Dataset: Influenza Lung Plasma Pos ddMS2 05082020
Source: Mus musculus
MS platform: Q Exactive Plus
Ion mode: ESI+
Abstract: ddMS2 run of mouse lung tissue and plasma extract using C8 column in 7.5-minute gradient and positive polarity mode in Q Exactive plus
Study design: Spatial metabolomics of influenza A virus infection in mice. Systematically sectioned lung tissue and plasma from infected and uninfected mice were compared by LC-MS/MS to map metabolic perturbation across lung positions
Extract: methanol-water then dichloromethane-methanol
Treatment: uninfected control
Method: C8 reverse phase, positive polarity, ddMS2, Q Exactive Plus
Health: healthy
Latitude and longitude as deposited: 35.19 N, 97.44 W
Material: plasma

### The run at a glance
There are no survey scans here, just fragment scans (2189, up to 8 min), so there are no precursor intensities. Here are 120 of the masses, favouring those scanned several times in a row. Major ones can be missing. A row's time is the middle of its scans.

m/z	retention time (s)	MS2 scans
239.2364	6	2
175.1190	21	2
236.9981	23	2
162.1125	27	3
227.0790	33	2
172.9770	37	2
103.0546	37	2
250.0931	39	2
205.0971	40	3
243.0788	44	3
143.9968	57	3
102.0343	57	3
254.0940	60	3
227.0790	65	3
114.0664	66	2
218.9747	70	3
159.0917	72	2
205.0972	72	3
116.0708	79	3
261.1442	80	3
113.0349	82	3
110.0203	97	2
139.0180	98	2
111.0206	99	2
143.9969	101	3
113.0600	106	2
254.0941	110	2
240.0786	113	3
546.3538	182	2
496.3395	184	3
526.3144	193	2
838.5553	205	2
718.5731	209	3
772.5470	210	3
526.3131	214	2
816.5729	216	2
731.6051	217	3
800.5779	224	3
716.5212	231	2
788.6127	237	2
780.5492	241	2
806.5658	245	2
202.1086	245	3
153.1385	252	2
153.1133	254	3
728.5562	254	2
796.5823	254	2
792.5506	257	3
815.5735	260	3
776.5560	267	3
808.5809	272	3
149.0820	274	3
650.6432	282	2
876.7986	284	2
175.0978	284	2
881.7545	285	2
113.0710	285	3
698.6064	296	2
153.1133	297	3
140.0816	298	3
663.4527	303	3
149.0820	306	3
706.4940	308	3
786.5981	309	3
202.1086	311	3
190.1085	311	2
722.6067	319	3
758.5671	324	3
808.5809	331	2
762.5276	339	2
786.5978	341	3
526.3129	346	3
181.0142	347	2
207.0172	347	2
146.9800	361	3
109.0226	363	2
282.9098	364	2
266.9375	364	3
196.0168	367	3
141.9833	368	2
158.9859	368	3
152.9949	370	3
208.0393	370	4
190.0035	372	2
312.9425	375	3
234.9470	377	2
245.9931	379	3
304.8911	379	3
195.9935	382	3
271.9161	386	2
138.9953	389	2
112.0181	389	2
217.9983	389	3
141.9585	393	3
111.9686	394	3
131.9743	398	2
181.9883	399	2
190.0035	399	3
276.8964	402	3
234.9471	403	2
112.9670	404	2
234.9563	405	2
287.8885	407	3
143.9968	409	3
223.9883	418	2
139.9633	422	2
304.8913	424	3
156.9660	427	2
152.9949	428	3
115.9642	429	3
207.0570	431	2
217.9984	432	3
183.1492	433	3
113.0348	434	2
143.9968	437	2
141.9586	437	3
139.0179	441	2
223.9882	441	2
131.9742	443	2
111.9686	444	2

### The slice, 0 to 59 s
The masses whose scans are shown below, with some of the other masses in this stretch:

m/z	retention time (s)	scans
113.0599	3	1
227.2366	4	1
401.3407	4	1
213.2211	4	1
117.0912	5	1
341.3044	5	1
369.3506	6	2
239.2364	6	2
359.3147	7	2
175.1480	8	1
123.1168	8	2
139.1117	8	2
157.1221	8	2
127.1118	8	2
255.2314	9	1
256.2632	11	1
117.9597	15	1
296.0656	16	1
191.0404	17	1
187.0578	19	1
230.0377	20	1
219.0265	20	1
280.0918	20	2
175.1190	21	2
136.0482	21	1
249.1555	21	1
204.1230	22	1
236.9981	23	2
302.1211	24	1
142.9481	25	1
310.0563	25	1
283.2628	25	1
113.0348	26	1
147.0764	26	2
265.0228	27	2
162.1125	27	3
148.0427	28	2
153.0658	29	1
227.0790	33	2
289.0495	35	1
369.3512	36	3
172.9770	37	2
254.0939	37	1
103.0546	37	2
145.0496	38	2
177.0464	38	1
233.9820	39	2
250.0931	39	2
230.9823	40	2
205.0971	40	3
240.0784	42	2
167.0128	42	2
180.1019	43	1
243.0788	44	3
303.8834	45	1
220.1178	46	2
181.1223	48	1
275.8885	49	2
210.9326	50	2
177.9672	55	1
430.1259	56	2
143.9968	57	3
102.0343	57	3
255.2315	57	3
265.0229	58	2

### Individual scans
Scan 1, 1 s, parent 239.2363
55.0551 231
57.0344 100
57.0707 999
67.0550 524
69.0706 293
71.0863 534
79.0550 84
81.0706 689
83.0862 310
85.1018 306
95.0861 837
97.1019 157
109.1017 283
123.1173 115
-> Composition C16H31O+; not identified further. Estimated probability 1.00. Class: Fatty Acyls.
Assigned peaks: 123.1173 C9H15+ loss of C7H16O; 109.1017 C8H13+ loss of C8H18O; 97.1019 C7H13+ loss of C9H18O; 95.0861 C7H11+ loss of C9H20O; 85.1018 C6H13+ loss of C10H18O; 83.0862 C6H11+ loss of C10H20O; 81.0706 C6H9+ loss of C10H22O; 79.0550 C6H7+; 71.0863 C5H11+ loss of C11H20O; 69.0706 C5H9+ loss of C11H22O; 67.0550 C5H7+ loss of C11H24O; 57.0707 C4H9+ loss of C12H22O; 57.0344 C3H5O+ loss of C13H26; 55.0551 C4H7+ loss of C12H24O

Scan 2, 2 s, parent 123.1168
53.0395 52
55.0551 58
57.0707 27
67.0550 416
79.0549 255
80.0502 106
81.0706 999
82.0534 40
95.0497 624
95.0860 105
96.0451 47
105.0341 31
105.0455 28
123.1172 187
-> Composition C9H15+; not identified further. Estimated probability 0.98.
Assigned peaks: 123.1172 C9H15+ (precursor); 95.0860 C7H11+ loss of C2H4; 81.0706 C6H9+ loss of C3H6; 79.0549 C6H7+ loss of C3H8; 67.0550 C5H7+ loss of C4H8; 55.0551 C4H7+ loss of C5H8; 53.0395 C4H5+ loss of C5H10

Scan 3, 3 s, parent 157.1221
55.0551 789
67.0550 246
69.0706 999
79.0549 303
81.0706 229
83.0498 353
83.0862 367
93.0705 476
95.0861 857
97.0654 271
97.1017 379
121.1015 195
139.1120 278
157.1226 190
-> C9H17O2+; most likely C9H16O2 as [M+H]+. No structure assigned. Estimated probability 0.95.
Assigned peaks: 157.1226 C9H17O2+ (precursor); 139.1120 C9H15O+ loss of H2O; 121.1015 C9H13+ loss of 2 H2O; 97.1017 C7H13+ loss of C2H4O2; 97.0654 C6H9O+ loss of C3H8O; 95.0861 C7H11+ loss of C2H6O2; 93.0705 C7H9+; 83.0862 C6H11+ loss of C3H6O2; 83.0498 C5H7O+ loss of C4H10O; 81.0706 C6H9+ loss of C3H8O2; 79.0549 C6H7+; 69.0706 C5H9+ loss of C4H8O2; 67.0550 C5H7+ loss of C4H10O2; 55.0551 C4H7+ loss of C5H10O2
Possible structures for C9H16O2 [M+H]+ (probability): 0.07 Hept-trans-2-en-1-yl acetate, CCCCC=CCOC(C)=O; 0.06 hex-2-en-1-yl propanoate, CCCC=CCOC(=O)CC; 0.04 Delta-nonalactone, CCCCC1CCCC(=O)O1; 0.03 Allyl hexanoate, C=CCOC(=O)CCCCC; 0.80 other

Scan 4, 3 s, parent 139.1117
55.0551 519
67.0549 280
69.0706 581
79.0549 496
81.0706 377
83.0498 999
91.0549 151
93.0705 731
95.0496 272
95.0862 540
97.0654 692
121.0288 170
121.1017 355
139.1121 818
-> Comes out with scan 3, and together they fit one molecule, C9H16O2, as [M+H]+ there and [M+H-H2O]+ here. So this ion is probably C9H15O+.
Assigned peaks: 139.1121 C9H15O+ (precursor); 121.1017 C9H13+ loss of H2O; 97.0654 C6H9O+ loss of C3H6; 95.0862 C7H11+ loss of C2H4O; 95.0496 C6H7O+ loss of C3H8; 93.0705 C7H9+ loss of C2H6O; 91.0549 C7H7+; 83.0498 C5H7O+ loss of C4H8; 81.0706 C6H9+ loss of C3H6O; 79.0549 C6H7+ loss of C3H8O; 69.0706 C5H9+ loss of C4H6O; 67.0549 C5H7+ loss of C4H8O; 55.0551 C4H7+ loss of C5H8O

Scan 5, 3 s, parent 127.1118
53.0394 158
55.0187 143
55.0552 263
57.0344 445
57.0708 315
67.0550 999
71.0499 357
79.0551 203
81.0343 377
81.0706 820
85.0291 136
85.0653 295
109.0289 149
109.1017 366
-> C8H15O+; most likely C8H14O as [M+H]+. No structure assigned. Estimated probability 0.94.
Assigned peaks: 109.1017 C8H13+ loss of H2O; 85.0653 C5H9O+ loss of C3H6; 81.0706 C6H9+ loss of C2H6O; 79.0551 C6H7+; 71.0499 C4H7O+ loss of C4H8; 67.0550 C5H7+ loss of C3H8O; 57.0708 C4H9+ loss of C4H6O; 57.0344 C3H5O+ loss of C5H10; 55.0552 C4H7+ loss of C4H8O; 55.0187 C3H3O+ loss of C5H12; 53.0394 C4H5+ loss of C4H10O
Possible structures for C8H14O [M+H]+ (probability): 0.27 Oct-1-en-3-one, C=CC(=O)CCCCC; 0.05 3-ethenylhex-1-en-3-ol, C=CC(O)(C=C)CCC; 0.04 octa-1,5-dien-4-ol, C=CCC(O)C=CCC; 0.04 4-methylhepta-1,6-dien-4-ol, C=CCC(C)(O)CC=C; 0.60 other

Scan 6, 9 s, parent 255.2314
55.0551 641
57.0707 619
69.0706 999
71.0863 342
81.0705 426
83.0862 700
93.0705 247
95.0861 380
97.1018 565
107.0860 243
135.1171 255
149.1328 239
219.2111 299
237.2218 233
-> Composition C16H31O2+; not identified further. Estimated probability 1.00. Class: Fatty Acyls.
Assigned peaks: 237.2218 C16H29O+ loss of H2O; 219.2111 C16H27+ loss of 2 H2O; 135.1171 C10H15+; 107.0860 C8H11+; 97.1018 C7H13+ loss of C9H18O2; 95.0861 C7H11+ loss of C9H20O2; 93.0705 C7H9+; 83.0862 C6H11+ loss of C10H20O2; 81.0705 C6H9+ loss of C10H22O2; 71.0863 C5H11+ loss of C11H20O2; 69.0706 C5H9+ loss of C11H22O2; 57.0707 C4H9+ loss of C12H22O2; 55.0551 C4H7+

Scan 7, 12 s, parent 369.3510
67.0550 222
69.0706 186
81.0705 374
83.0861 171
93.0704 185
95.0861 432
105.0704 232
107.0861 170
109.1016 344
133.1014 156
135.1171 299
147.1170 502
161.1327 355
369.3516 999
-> Composition C27H45+; not identified further. Estimated probability 1.00.
Assigned peaks: 369.3516 C27H45+ (precursor); 161.1327 C12H17+; 147.1170 C11H15+; 135.1171 C10H15+; 133.1014 C10H13+; 109.1016 C8H13+; 107.0861 C8H11+; 105.0704 C8H9+; 95.0861 C7H11+; 93.0704 C7H9+; 83.0861 C6H11+; 81.0705 C6H9+; 69.0706 C5H9+; 67.0550 C5H7+

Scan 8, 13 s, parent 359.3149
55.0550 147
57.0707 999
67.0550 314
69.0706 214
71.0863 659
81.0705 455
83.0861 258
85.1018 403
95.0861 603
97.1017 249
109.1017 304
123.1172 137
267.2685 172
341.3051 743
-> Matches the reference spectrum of MG 18:0: C21H42O4, ion [M+H]+.
Assigned peaks: 341.3051 C21H41O3+ loss of H2O; 123.1172 C9H15+; 109.1017 C8H13+; 97.1017 C7H13+; 95.0861 C7H11+; 85.1018 C6H13+; 83.0861 C6H11+; 81.0705 C6H9+; 71.0863 C5H11+; 69.0706 C5H9+; 67.0550 C5H7+; 57.0707 C4H9+; 55.0550 C4H7+

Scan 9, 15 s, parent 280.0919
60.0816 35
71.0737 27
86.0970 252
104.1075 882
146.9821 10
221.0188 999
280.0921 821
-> C8H20NO6P, seen as [M+Na]+. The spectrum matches Glycero-3-phosphocholine, C[N+](C)(C)CCOP(=O)([O-])OCC(O)CO (MSI level 2).
Assigned peaks: 280.0921 C8H20NNaO6P+ (precursor); 221.0188 C5H11NaO6P+ loss of C3H9N; 146.9821 C2H5NaO4P+ loss of C6H15NO2; 104.1075 C5H14NO+ choline; 86.0970 C5H12N+ loss of C3H8NaO6P; 60.0816 C3H10N+ protonated trimethylamine

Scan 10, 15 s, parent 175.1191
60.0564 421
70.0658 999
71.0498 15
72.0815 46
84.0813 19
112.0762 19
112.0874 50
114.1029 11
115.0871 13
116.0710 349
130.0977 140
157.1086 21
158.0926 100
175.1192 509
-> C6H14N4O2, seen as [M+H]+. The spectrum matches Arginine, N(CCCC(N)C(=O)O)C(=N)N (MSI level 2).
Assigned peaks: 175.1192 C6H15N4O2+ (precursor); 158.0926 C6H12N3O2+ loss of NH3; 130.0977 C5H12N3O+ loss of CH3NO; 116.0710 C5H10NO2+ loss of CH5N3; 115.0871 C5H11N2O+ loss of CH4N2O; 112.0874 C5H10N3+ loss of CH5NO2; 72.0815 C4H10N+ loss of C2H5N3O2; 71.0498 C4H7O+ loss of C2H8N4O; 70.0658 C4H8N+ loss of C2H7N3O2

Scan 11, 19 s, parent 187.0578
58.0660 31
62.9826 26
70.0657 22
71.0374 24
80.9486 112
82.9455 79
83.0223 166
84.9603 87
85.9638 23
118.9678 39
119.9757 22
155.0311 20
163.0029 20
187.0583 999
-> Unassigned.

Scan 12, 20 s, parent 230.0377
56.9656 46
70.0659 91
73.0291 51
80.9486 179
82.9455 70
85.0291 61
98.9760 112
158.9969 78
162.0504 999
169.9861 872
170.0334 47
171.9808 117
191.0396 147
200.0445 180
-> No confident match or formula.

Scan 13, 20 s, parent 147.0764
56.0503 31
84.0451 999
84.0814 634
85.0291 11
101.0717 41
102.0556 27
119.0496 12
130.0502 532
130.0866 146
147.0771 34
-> [M+H]+ of Glutamine (C5H10N2O3); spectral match. C(N)(CCC(=N)O)C(=O)O.
Assigned peaks: 147.0771 C5H11N2O3+ (precursor); 130.0502 C5H8NO3+ loss of NH3; 102.0556 C4H8NO2+ loss of CH3NO; 101.0717 C4H9N2O+ loss of CH2O2; 85.0291 C4H5O2+ loss of CH6N2O; 84.0451 C4H6NO+ loss of CH5NO2; 56.0503 C3H6N+ loss of C2H5NO3

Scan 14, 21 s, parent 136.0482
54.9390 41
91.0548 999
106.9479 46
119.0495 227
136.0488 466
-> Ion formula probably C4H7N3NaO+. Another ion of the same compound would help confirm this.

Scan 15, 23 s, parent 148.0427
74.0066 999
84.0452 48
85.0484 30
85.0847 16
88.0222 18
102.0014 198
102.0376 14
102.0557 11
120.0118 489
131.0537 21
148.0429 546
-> Composition C5H10NO2S+; not identified further. Estimated probability 0.94.
Assigned peaks: 148.0429 C5H10NO2S+ (precursor); 120.0118 C3H6NO2S+ loss of C2H4; 102.0014 C3H4NOS+ loss of C2H6O; 84.0452 C4H6NO+ loss of CH4OS; 74.0066 C2H4NS+ loss of C3H6O2

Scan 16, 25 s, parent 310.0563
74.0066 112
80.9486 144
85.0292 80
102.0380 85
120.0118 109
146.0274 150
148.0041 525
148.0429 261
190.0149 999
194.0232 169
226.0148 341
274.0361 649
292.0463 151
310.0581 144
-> C8H17NNaO8S+; most likely C8H17NO8S as [M+Na]+. No structure assigned. A better scan would help confirm this. Estimated probability 0.80.
Assigned peaks: 310.0581 C8H17NNaO8S+ (precursor); 292.0463 C8H15NNaO7S+ loss of H2O; 190.0149 C4H9NNaO4S+ loss of C4H8O4; 148.0429 C5H10NO2S+ loss of C3H7NaO6; 148.0041 C2H7NNaO3S+ loss of C6H10O5; 146.0274 C5H8NO2S+; 120.0118 C3H6NO2S+ loss of C5H11NaO6; 102.0380 C4H8NS+; 85.0292 C4H5O2+; 74.0066 C2H4NS+
Possible structures for C8H17NO8S [M+Na]+ (probability): 0.13 O=CC(NCCS(=O)(=O)O)C(O)C(O)C(O)CO (in silico); 0.87 other

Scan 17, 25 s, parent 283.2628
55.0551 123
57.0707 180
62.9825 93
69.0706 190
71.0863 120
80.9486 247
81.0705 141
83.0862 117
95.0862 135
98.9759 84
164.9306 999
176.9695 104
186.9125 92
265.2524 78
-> Composition C18H35O2+; not identified further. Some main peaks are unassigned, so the spectrum may be mixed.

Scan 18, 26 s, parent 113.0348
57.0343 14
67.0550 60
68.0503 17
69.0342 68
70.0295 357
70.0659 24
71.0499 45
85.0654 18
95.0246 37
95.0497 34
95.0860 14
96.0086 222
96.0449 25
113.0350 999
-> [M+H]+ of C4H4N2O2, probably Uracil, O=c1cc[nH]c(=O)[nH]1. Estimated probability 0.78.
Assigned peaks: 113.0350 C4H5N2O2+ (precursor); 96.0086 C4H2NO2+ loss of NH3; 95.0246 C4H3N2O+ loss of H2O; 70.0295 C3H4NO+ loss of HNCO
Possible structures for C4H4N2O2 [M+H]+ (probability): 0.78 Uracil, O=c1cc[nH]c(=O)[nH]1; 0.22 other

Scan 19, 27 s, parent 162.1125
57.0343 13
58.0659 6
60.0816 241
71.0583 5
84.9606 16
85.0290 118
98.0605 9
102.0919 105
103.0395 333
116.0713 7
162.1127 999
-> Composition C7H16NO3+; not identified further. Estimated probability 1.00.
Assigned peaks: 162.1127 C7H16NO3+ (precursor); 103.0395 C4H7O3+ loss of C3H9N; 102.0919 C5H12NO+ loss of C2H4O2; 85.0290 C4H5O2+; 60.0816 C3H10N+ loss of C4H6O3; 57.0343 C3H5O+ loss of C4H11NO2

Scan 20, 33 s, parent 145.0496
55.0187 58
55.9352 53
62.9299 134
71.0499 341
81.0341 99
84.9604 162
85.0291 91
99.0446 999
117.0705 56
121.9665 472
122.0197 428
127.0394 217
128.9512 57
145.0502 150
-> Composition C6H9O4+; not identified further. Estimated probability 0.99.
Assigned peaks: 145.0502 C6H9O4+ (precursor); 127.0394 C6H7O3+ loss of H2O; 99.0446 C5H7O2+ loss of CH2O2; 85.0291 C4H5O2+ loss of C2H4O2; 81.0341 C5H5O+ loss of CH2O2 + H2O; 71.0499 C4H7O+ loss of C2H2O3; 55.0187 C3H3O+ loss of C3H6O3

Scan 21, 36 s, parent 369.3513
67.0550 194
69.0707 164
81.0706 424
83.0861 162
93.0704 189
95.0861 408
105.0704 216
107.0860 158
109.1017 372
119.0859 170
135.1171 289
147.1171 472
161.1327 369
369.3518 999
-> Composition C27H45+; not identified further. Estimated probability 1.00. Class: Steroids and steroid derivatives.
Assigned peaks: 369.3518 C27H45+ (precursor); 161.1327 C12H17+; 147.1171 C11H15+; 135.1171 C10H15+; 119.0859 C9H11+; 109.1017 C8H13+; 107.0860 C8H11+; 105.0704 C8H9+; 95.0861 C7H11+; 93.0704 C7H9+; 83.0861 C6H11+; 81.0706 C6H9+; 69.0707 C5H9+; 67.0550 C5H7+

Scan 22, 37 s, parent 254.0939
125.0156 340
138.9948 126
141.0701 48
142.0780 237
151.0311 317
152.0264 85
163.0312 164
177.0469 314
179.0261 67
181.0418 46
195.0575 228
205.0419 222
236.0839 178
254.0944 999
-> C13H17ClNO2+; most likely C13H16ClNO2 as [M+H]+. No structure assigned. Estimated probability 0.99. Class: Benzene and substituted derivatives.
Assigned peaks: 254.0944 C13H17ClNO2+ (precursor); 236.0839 C13H15ClNO+ loss of H2O; 205.0419 C12H10ClO+; 195.0575 C11H12ClO+ loss of C2H5NO; 181.0418 C10H10ClO+ loss of C3H7NO; 179.0261 C10H8ClO+ loss of C3H9NO; 177.0469 C11H10Cl+ loss of C2H7NO2; 163.0312 C10H8Cl+ loss of C3H9NO2; 152.0264 C8H7ClN+ loss of C5H10O2; 151.0311 C9H8Cl+ loss of C4H9NO2; 142.0780 C11H10+•; 141.0701 C11H9+; 138.9948 C7H4ClO+ loss of C6H13NO; 125.0156 C7H6Cl+ loss of C6H11NO2
Possible structures for C13H16ClNO2 [M+H]+ (probability): 0.35 Cyclohexanone, 2-(2-chlorophenyl)-6-hydroxy-2-(methylamino), CNC1(c2ccccc2Cl)CCCC(O)C1=O; 0.12 4-Hydroxyketamine, CNC1(c2ccccc2Cl)CC(O)CCC1=O; 0.11 CNC1(c2ccccc2Cl)CCC(O)CC1=O; 0.42 other

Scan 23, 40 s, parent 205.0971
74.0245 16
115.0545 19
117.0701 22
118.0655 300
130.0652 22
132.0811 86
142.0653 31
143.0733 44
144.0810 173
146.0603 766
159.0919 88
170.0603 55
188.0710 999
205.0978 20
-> Putatively Tryptophan (C11H12N2O2, [M+H]+): NC(Cc1c[nH]c2ccccc12)C(=O)O Could also be O=C(O)CNCc1c[nH]c2ccccc12.
Assigned peaks: 205.0978 C11H13N2O2+ (precursor); 188.0710 C11H10NO2+ loss of NH3; 170.0603 C11H8NO+ loss of H2O + NH3; 159.0919 C10H11N2+ loss of CH2O2; 146.0603 C9H8NO+ loss of C2H5NO; 144.0810 C10H10N+ loss of CH3NO2; 142.0653 C10H8N+ loss of CH5NO2; 132.0811 C9H10N+ loss of C2H3NO2; 130.0652 C9H8N+ loss of C2H5NO2; 118.0655 C8H8N+ loss of C3H5NO2; 117.0701 C9H9+ loss of C2H4N2O2; 115.0545 C9H7+ loss of C2H6N2O2; 74.0245 C2H4NO2+ loss of C9H9N

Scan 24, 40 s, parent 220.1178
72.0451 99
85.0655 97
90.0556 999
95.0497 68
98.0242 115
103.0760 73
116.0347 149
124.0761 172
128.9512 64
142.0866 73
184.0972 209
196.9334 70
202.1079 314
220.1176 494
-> Neutral formula C9H17NO5 ([M+H]+); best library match pantothenic acid, SMILES CC(C)(CO)C(O)C(=O)NCCC(=O)O. A positional isomer or stereoisomer could give the same spectrum.
Assigned peaks: 220.1176 C9H18NO5+ (precursor); 202.1079 C9H16NO4+ loss of H2O; 184.0972 C9H14NO3+ loss of 2 H2O; 142.0866 C7H12NO2+ loss of C2H6O3; 124.0761 C7H10NO+; 116.0347 C4H6NO3+ loss of C5H12O2; 103.0760 C5H11O2+ loss of C4H7NO3; 98.0242 C4H4NO2+; 95.0497 C6H7O+; 90.0556 C3H8NO2+ loss of C6H10O3; 85.0655 C5H9O+ loss of C4H9NO4; 72.0451 C3H6NO+ loss of C6H12O4

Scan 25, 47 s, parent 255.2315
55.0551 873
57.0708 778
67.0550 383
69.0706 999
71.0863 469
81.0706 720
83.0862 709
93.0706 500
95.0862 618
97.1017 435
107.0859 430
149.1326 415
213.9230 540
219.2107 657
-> Composition C16H31O2+; not identified further. Estimated probability 1.00.
Assigned peaks: 219.2107 C16H27+ loss of 2 H2O; 107.0859 C8H11+; 97.1017 C7H13+ loss of C9H18O2; 95.0862 C7H11+ loss of C9H20O2; 93.0706 C7H9+; 83.0862 C6H11+ loss of C10H20O2; 81.0706 C6H9+ loss of C10H22O2; 71.0863 C5H11+ loss of C11H20O2; 69.0706 C5H9+ loss of C11H22O2; 67.0550 C5H7+ loss of C11H24O2; 57.0708 C4H9+ loss of C12H22O2; 55.0551 C4H7+

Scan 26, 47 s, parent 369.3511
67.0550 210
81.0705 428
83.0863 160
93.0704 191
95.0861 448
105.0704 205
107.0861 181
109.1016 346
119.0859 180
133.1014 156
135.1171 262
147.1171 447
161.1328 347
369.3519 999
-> Composition C27H45+; not identified further. Estimated probability 1.00.
Assigned peaks: 369.3519 C27H45+ (precursor); 161.1328 C12H17+; 147.1171 C11H15+; 135.1171 C10H15+; 133.1014 C10H13+; 119.0859 C9H11+; 109.1016 C8H13+; 107.0861 C8H11+; 105.0704 C8H9+; 95.0861 C7H11+; 93.0704 C7H9+; 83.0863 C6H11+; 81.0705 C6H9+; 67.0550 C5H7+

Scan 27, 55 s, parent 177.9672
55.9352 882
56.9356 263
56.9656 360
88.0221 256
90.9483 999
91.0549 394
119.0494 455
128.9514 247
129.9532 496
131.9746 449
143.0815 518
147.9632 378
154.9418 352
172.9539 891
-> Reads as inorganic or metal-containing ion. Estimated probability 0.80.

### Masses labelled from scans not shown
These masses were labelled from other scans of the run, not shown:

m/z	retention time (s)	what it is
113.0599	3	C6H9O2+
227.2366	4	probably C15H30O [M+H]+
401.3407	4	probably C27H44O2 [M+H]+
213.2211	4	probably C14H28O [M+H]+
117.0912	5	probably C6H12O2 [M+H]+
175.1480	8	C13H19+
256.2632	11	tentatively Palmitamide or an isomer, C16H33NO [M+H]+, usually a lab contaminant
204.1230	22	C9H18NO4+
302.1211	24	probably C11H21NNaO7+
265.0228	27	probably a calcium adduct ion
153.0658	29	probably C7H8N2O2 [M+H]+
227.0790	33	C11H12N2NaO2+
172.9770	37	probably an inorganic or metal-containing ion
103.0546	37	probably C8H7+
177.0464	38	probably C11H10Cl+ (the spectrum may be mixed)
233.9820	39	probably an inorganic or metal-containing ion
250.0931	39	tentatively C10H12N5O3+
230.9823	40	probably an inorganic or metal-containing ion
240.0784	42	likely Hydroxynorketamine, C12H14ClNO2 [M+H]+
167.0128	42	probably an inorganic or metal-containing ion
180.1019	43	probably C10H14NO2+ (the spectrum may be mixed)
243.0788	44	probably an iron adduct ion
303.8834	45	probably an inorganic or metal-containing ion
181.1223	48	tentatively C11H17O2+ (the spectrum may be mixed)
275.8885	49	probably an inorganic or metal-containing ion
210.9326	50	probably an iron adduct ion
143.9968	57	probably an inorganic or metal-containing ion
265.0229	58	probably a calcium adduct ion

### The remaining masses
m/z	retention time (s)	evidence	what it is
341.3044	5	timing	probably [M+H-H2O]+ of the molecule that gives 359.3147 (putatively MG 18:0)
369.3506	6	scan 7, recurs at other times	C27H45+ (perhaps background, or a peak's tail)
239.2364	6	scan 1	C16H31O+
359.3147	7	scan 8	putatively MG 18:0, C21H42O4 [M+H]+
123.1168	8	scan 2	C9H15+
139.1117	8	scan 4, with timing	probably [M+H-H2O]+ of the molecule that gives 157.1221 (C9H16O2)
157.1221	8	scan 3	probably C9H16O2 [M+H]+
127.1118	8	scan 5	probably C8H14O [M+H]+
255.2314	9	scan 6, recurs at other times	C16H31O2+ (perhaps background, or a peak's tail)
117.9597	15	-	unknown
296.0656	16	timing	probably [M+K]+ of the molecule that gives 280.0918 (putatively Glycero-3-phosphocholine)
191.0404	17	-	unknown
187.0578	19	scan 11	unknown
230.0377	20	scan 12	unknown
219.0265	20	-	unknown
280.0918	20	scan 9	putatively Glycero-3-phosphocholine, C8H20NO6P [M+Na]+
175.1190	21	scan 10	putatively Arginine, C6H14N4O2 [M+H]+
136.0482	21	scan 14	tentatively C4H7N3NaO+
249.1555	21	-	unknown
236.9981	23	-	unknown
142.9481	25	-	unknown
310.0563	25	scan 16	probably C8H17NO8S [M+Na]+
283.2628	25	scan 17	probably C18H35O2+ (the spectrum may be mixed)
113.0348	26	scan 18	likely Uracil, C4H4N2O2 [M+H]+
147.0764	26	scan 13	putatively Glutamine, C5H10N2O3 [M+H]+
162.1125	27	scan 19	C7H16NO3+
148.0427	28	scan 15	C5H10NO2S+
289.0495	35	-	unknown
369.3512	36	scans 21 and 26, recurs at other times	C27H45+ (perhaps background, or a peak's tail)
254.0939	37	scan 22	probably C13H16ClNO2 [M+H]+
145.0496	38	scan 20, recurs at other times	C6H9O4+ (perhaps background, or a peak's tail)
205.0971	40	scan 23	putatively Tryptophan or an isomer, C11H12N2O2 [M+H]+
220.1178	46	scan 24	putatively pantothenic acid, C9H17NO5 [M+H]+
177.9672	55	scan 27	probably an inorganic or metal-containing ion
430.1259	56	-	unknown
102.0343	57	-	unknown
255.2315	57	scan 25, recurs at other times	C16H31O2+ (perhaps background, or a peak's tail)

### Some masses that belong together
- At 7 s, 2 masses probably come from one molecule, putatively MG 18:0 (C21H42O4): 359.3147 [M+H]+ and 341.3044 [M+H-H2O]+.
- At 8 s, 2 masses probably come from one molecule, C9H16O2: 157.1221 [M+H]+ and 139.1117 [M+H-H2O]+.
- At 20 s, 2 masses probably come from one molecule, putatively Glycero-3-phosphocholine (C8H20NO6P): 280.0918 [M+Na]+ and 296.0656 [M+K]+.